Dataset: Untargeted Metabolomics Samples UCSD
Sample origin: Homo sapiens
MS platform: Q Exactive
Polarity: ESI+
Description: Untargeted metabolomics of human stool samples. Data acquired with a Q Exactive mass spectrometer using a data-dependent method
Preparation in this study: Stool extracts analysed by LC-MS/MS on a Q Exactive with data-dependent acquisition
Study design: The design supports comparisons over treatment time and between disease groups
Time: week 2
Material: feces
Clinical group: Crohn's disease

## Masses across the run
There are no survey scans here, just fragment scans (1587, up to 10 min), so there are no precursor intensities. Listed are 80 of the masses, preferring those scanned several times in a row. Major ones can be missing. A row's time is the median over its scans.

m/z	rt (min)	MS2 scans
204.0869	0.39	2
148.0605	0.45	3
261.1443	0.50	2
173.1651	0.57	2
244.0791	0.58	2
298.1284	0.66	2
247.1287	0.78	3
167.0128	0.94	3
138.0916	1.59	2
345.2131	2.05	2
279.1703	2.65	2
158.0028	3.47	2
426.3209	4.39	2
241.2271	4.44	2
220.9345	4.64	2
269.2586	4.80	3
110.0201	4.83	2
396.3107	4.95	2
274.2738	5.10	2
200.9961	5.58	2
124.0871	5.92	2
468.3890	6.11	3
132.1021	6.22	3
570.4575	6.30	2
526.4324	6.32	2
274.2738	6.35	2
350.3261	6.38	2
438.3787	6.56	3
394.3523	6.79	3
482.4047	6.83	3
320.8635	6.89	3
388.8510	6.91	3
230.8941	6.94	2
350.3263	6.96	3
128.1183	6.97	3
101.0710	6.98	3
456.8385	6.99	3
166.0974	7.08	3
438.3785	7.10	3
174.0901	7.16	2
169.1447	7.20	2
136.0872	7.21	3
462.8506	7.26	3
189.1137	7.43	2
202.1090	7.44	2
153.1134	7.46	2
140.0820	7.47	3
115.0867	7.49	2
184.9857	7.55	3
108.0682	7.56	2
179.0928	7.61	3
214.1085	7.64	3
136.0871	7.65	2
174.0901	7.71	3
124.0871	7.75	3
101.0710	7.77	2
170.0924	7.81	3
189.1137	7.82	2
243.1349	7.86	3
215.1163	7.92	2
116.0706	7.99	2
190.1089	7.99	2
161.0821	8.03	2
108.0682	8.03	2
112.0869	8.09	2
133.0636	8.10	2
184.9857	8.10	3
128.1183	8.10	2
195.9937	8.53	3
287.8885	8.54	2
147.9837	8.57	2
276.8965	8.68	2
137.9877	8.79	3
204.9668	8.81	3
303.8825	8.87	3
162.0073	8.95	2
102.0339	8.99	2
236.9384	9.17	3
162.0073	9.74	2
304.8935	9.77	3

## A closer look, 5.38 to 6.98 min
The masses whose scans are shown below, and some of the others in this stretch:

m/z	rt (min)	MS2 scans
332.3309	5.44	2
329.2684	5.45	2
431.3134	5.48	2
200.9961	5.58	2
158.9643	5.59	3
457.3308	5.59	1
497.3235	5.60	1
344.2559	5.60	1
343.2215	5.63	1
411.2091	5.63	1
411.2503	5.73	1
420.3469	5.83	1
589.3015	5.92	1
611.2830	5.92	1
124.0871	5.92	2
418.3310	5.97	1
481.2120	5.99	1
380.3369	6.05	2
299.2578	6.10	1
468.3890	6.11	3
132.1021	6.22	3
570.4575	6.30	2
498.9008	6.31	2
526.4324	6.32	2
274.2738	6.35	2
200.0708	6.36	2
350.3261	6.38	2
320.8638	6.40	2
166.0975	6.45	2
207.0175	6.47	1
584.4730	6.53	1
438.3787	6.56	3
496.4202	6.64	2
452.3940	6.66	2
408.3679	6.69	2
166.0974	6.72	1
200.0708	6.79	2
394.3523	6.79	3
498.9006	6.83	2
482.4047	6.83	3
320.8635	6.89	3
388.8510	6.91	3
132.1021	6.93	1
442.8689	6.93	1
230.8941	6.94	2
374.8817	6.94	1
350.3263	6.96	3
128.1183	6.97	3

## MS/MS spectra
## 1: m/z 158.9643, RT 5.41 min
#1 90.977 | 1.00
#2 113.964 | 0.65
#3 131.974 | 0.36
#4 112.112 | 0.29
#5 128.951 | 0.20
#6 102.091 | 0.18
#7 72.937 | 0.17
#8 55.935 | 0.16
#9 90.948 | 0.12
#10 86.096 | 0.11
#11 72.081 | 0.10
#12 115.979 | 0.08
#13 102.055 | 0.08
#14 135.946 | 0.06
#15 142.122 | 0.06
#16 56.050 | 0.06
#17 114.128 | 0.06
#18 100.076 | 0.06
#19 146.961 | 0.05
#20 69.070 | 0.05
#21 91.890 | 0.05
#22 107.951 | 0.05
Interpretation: Likely salt cluster ion.

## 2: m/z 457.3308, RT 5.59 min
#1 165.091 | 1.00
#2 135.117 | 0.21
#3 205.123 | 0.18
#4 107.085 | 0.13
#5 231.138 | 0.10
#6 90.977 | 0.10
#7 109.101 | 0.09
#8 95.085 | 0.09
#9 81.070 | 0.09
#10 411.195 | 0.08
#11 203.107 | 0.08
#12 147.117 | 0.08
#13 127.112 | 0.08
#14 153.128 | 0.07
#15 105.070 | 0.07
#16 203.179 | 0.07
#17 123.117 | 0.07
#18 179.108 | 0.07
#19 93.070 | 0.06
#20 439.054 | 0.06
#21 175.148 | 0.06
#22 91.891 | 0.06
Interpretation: The ion is C29H45O4+. This scan alone may not settle the call.
Annotated peaks: 231.138 C15H19O2+; 205.123 C13H17O2+; 203.179 C15H23+; 203.107 C13H15O2+; 179.108 C11H15O2+; 175.148 C13H19+; 165.091 C10H13O2+; 153.128 C10H17O+; 147.117 C11H15+; 135.117 C10H15+; 127.112 C8H15O+; 123.117 C9H15+; 109.101 C8H13+; 107.085 C8H11+; 105.070 C8H9+; 95.085 C7H11+; 93.070 C7H9+; 81.070 C6H9+
Ranked candidates for C29H44O4 [M+H]+: CC(=CCCC(C)=CCCC1(C)CCc2c(C)c(O)c(C)c(C)c2O1)CCC=C(CO)CO: 0.14; none of these: 0.86

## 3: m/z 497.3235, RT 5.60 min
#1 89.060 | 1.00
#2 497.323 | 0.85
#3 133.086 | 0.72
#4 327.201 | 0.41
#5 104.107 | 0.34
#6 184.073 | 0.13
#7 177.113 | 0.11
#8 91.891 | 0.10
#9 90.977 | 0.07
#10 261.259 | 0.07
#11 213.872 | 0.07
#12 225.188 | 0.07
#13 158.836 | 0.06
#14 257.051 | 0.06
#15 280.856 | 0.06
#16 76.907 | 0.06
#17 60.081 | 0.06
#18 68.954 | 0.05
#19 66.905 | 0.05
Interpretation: Tentative composition C29H46NaO5+. This ion alone may not settle the call.

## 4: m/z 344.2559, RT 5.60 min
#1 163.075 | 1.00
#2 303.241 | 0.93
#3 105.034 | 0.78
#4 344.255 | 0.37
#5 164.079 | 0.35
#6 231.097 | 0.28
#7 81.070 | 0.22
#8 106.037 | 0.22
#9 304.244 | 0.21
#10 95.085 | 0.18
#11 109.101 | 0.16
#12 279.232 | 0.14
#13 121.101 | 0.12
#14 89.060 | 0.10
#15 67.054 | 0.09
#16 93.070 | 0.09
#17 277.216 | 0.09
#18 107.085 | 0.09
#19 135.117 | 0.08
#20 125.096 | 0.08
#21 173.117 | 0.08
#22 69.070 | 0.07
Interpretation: Likely the lipid NAE 18:3 (C20H35NO2, [M+Na]+). This ion alone may not settle the call.
Annotated peaks: 344.255 C20H35NNaO2+ precursor; 279.232 C18H31O2+ loss of C2H4NNa; 277.216 C18H29O2+ loss of C2H6NNa; 163.075 C10H11O2+; 135.117 C10H15+; 125.096 C8H13O+; 121.101 C9H13+; 109.101 C8H13+; 107.085 C8H11+; 105.034 C7H5O+; 95.085 C7H11+; 93.070 C7H9+; 81.070 C6H9+; 69.070 C5H9+; 67.054 C5H7+

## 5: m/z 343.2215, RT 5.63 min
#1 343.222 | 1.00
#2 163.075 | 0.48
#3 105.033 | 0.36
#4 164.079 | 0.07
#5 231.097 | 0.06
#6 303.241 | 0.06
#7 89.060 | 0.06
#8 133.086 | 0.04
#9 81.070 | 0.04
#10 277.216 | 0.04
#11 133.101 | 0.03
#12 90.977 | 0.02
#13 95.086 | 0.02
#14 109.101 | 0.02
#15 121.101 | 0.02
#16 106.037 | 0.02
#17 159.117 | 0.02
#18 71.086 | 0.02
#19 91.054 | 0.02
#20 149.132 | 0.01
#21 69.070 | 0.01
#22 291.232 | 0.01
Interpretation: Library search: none. No formula scored well. Fragments with one fitting formula: 133.101 C10H13+, 133.086 C6H13O3+, 95.086 C7H11+, 89.060 C4H9O2+, 81.070 C6H9+.

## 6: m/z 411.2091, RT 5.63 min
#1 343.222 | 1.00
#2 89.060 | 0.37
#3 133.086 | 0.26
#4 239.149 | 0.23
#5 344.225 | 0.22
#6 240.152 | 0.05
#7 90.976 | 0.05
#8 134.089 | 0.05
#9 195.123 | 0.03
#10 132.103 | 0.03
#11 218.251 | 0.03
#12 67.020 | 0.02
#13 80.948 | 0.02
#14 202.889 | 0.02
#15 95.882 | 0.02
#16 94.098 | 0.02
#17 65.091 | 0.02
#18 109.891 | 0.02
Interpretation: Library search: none. No formula scored well. Fragments with one fitting formula: 133.086 C6H13O3+, 89.060 C4H9O2+. Commonly read as 133.086 (polyethylene glycol unit), 89.060 (polyethylene glycol unit), though other structures fit.

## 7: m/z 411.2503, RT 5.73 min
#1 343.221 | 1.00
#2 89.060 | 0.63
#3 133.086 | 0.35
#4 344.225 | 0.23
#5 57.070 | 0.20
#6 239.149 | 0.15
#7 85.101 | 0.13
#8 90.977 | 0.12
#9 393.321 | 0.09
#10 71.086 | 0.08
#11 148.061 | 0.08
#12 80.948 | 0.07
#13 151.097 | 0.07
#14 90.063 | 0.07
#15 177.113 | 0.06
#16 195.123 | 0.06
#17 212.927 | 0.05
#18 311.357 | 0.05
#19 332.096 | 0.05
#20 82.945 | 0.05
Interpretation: Tentative composition C24H36NaO4+. This ion alone may not settle the call.

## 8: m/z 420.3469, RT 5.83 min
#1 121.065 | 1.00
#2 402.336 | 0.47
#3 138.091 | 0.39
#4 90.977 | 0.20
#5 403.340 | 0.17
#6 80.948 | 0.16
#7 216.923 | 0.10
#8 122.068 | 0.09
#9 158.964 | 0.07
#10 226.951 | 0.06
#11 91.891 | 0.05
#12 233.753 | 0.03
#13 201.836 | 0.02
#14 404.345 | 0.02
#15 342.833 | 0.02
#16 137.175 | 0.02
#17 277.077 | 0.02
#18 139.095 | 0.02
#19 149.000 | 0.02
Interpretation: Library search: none. Formula candidates: C26H46NO3+, score 0.93. Top candidate: [M+H]+ of C26H45NO3. Assuming C26H46NO3+: assigned ions: 402.336 C26H44NO2+, 138.091 C8H12NO+, 121.065 C8H9O+. Neutral losses: H2O to 402.336.

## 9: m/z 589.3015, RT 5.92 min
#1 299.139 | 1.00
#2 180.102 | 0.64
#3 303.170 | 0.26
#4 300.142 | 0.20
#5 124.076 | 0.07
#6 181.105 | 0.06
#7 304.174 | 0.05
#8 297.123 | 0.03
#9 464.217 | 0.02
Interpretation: [M+H]+ of C33H40N4O6; a weak lead is C=CC1=C(C)C(Cc2[nH]c(Cc3[nH]c(C=C4NC(=O)C(C)=C4CC)c(C)c3CCC(=O)O)c(CCC(=O)O)c2C)NC1=O or something close to it.
Annotated peaks: 303.170 C17H23N2O3+; 299.139 C17H19N2O3+; 180.102 C10H14NO2+; 124.076 C7H10NO+

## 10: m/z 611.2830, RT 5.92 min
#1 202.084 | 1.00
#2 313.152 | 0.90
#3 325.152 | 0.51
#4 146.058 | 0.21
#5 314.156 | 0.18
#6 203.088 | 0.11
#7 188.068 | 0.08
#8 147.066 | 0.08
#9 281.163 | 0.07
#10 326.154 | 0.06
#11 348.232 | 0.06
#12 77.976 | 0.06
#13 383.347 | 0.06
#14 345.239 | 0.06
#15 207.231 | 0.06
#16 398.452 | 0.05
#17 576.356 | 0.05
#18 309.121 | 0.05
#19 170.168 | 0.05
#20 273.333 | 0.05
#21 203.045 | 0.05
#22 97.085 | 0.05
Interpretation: Appears at about the same time as scan 9, and together they fit one molecule, C33H40N4O6, as [M+H]+ there and [M+Na]+ here. That would make the ion C33H40N4NaO6+.
Annotated peaks: 348.232 C24H30NO+; 325.152 C17H22N2NaO3+; 313.152 C16H22N2NaO3+; 309.121 C16H18N2NaO3+; 281.163 C16H22N2NaO+; 203.045 C10H7N2O3+; 202.084 C10H13NNaO2+; 188.068 C9H11NNaO2+; 146.058 C7H9NNaO+

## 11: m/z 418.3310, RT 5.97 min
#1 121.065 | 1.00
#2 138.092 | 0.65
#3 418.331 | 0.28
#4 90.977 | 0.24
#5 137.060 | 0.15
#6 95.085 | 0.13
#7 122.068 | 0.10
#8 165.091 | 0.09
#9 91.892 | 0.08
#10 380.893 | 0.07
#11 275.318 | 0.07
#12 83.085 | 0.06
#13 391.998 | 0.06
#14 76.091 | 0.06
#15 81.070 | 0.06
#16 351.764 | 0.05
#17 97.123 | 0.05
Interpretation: C26H44NO3+; most likely C26H43NO3 as [M+H]+. No structure assigned.
Annotated peaks: 418.331 C26H44NO3+ precursor; 165.091 C10H13O2+; 138.092 C8H12NO+; 137.060 C8H9O2+; 121.065 C8H9O+; 95.085 C7H11+; 83.085 C6H11+; 81.070 C6H9+

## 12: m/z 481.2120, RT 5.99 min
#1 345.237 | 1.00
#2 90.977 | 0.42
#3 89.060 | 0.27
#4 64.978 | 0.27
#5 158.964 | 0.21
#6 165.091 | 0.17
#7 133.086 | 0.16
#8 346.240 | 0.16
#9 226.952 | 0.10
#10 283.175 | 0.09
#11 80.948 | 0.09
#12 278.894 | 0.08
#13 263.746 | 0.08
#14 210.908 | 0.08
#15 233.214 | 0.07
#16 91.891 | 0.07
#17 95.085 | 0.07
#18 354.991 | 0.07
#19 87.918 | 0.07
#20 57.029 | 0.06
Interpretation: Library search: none. No formula scored well. Fragments with one fitting formula: 133.086 C6H13O3+, 95.085 C7H11+, 89.060 C4H9O2+. Commonly read as 133.086 (polyethylene glycol unit), 89.060 (polyethylene glycol unit), though other structures fit.

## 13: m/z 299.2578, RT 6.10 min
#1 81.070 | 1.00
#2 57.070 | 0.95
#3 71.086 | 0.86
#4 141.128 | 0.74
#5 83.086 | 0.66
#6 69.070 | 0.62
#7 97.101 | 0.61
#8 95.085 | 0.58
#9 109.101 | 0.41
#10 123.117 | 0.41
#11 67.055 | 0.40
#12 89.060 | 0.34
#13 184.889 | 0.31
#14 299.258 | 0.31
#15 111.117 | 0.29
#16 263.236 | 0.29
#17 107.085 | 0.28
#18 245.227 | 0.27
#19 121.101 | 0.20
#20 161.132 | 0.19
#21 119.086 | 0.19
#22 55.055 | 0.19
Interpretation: C18H35O3+; most likely C18H34O3 as [M+H]+. No structure assigned. Likely class: Fatty Acyls.
Annotated peaks: 299.258 C18H35O3+ precursor; 263.236 C18H31O+ loss of 2 H2O; 245.227 C18H29+ loss of 3 H2O; 161.132 C12H17+; 141.128 C9H17O+; 123.117 C9H15+; 121.101 C9H13+; 119.086 C9H11+; 111.117 C8H15+; 109.101 C8H13+; 107.085 C8H11+; 97.101 C7H13+; 95.085 C7H11+; 83.086 C6H11+; 81.070 C6H9+; 71.086 C5H11+; 69.070 C5H9+; 67.055 C5H7+; 57.070 C4H9+; 55.055 C4H7+
Ranked candidates for C18H34O3 [M+H]+: 9-Oxooctadecanoic acid, CCCCCCCCCC(=O)CCCCCCCC(=O)O: 0.46; 10-Oxooctadecanoic acid, CCCCCCCCC(=O)CCCCCCCCC(=O)O: 0.05; FA 18:1+1O, CCCCCCCCC1OC1CCCCCCCC(=O)O: 0.04; none of these: 0.45

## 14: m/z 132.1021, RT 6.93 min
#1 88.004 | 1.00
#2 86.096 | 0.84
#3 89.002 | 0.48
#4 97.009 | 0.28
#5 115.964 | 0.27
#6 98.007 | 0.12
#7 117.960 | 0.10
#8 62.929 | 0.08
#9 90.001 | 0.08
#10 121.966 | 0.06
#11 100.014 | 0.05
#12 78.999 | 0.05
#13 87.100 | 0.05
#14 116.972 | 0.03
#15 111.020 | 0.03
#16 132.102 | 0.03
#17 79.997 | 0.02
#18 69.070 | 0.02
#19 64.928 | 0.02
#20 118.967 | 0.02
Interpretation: The ion is C6H14NO2+. Much of the strong signal is not assigned to this ion.

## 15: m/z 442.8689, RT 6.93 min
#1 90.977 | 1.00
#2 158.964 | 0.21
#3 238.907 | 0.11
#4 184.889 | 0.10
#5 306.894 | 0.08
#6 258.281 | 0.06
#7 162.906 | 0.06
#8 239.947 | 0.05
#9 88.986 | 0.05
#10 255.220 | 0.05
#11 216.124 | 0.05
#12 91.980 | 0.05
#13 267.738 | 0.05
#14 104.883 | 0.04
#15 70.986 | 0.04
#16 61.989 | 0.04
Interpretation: Likely inorganic or metal-containing ion.

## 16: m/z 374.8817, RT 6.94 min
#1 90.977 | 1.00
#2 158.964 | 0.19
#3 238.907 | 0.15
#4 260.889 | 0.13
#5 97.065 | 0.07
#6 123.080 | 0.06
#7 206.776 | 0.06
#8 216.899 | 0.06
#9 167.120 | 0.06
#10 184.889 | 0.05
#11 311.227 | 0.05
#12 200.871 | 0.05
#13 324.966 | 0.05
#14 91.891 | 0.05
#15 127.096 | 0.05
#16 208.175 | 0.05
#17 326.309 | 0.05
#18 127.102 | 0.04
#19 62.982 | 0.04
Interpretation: Likely inorganic or metal-containing ion.

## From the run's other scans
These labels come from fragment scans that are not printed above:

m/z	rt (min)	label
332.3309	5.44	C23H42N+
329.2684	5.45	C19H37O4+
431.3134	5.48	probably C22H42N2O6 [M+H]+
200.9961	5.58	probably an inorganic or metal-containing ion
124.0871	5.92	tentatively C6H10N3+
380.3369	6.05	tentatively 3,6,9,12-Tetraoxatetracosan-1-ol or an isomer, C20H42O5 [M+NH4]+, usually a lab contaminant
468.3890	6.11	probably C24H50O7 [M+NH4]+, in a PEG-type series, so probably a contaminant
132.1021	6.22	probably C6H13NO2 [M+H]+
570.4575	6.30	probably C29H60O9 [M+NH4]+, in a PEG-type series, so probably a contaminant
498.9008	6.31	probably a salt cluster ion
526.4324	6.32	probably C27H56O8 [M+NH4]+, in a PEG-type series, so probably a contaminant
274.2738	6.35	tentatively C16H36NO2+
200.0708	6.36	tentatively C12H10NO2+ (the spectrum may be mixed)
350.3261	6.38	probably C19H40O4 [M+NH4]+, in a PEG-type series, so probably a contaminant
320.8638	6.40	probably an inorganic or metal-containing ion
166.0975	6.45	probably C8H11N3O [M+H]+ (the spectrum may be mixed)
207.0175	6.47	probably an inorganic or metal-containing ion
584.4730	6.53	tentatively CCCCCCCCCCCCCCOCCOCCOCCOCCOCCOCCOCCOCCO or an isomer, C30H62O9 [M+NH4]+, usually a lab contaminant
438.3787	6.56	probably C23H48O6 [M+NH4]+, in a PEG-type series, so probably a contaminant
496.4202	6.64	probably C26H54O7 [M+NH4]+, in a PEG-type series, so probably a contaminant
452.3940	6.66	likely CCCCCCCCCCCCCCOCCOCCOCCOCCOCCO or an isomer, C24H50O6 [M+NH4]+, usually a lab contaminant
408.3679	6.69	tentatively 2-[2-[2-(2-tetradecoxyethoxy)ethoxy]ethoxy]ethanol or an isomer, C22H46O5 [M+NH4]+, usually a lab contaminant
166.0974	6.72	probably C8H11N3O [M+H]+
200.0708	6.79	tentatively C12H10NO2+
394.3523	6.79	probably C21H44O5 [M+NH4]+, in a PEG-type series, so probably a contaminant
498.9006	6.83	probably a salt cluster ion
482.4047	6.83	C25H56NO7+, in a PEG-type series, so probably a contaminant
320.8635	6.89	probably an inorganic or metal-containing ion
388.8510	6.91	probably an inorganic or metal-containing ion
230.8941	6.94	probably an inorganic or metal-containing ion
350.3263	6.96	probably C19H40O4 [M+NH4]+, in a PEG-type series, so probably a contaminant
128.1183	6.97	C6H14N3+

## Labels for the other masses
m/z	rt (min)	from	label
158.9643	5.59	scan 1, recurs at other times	probably a salt cluster ion (perhaps background, or a peak's tail)
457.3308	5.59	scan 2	probably C29H45O4+
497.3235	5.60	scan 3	tentatively C29H46NaO5+
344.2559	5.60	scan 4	likely NAE 18:3, C20H35NO2 [M+Na]+
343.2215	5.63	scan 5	unknown
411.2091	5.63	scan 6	unknown
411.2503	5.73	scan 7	tentatively C24H36NaO4+
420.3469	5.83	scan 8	unknown
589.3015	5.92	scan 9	tentatively C=CC1=C(C)C(Cc2[nH]c(Cc3[nH]c(C=C4NC(=O)C(C)=C4CC)c(C)c3CCC(=O)O)c(CCC(=O)O)c2C)NC1=O or an isomer, C33H40N4O6 [M+H]+
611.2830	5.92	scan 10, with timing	probably [M+Na]+ of the molecule that gives 589.3015 (C33H40N4O6)
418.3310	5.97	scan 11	probably C26H43NO3 [M+H]+
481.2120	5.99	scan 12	unknown
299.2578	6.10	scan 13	probably C18H34O3 [M+H]+
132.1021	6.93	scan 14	probably C6H14NO2+ (the spectrum may be mixed)
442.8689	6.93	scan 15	probably an inorganic or metal-containing ion
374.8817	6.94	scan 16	probably an inorganic or metal-containing ion

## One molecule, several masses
- At 5.92 min, 2 masses probably come from one molecule, tentatively C=CC1=C(C)C(Cc2[nH]c(Cc3[nH]c(C=C4NC(=O)C(C)=C4CC)c(C)c3CCC(=O)O)c(CCC(=O)O)c2C)NC1=O or an isomer (C33H40N4O6): 589.3015 [M+H]+ and 611.2830 [M+Na]+.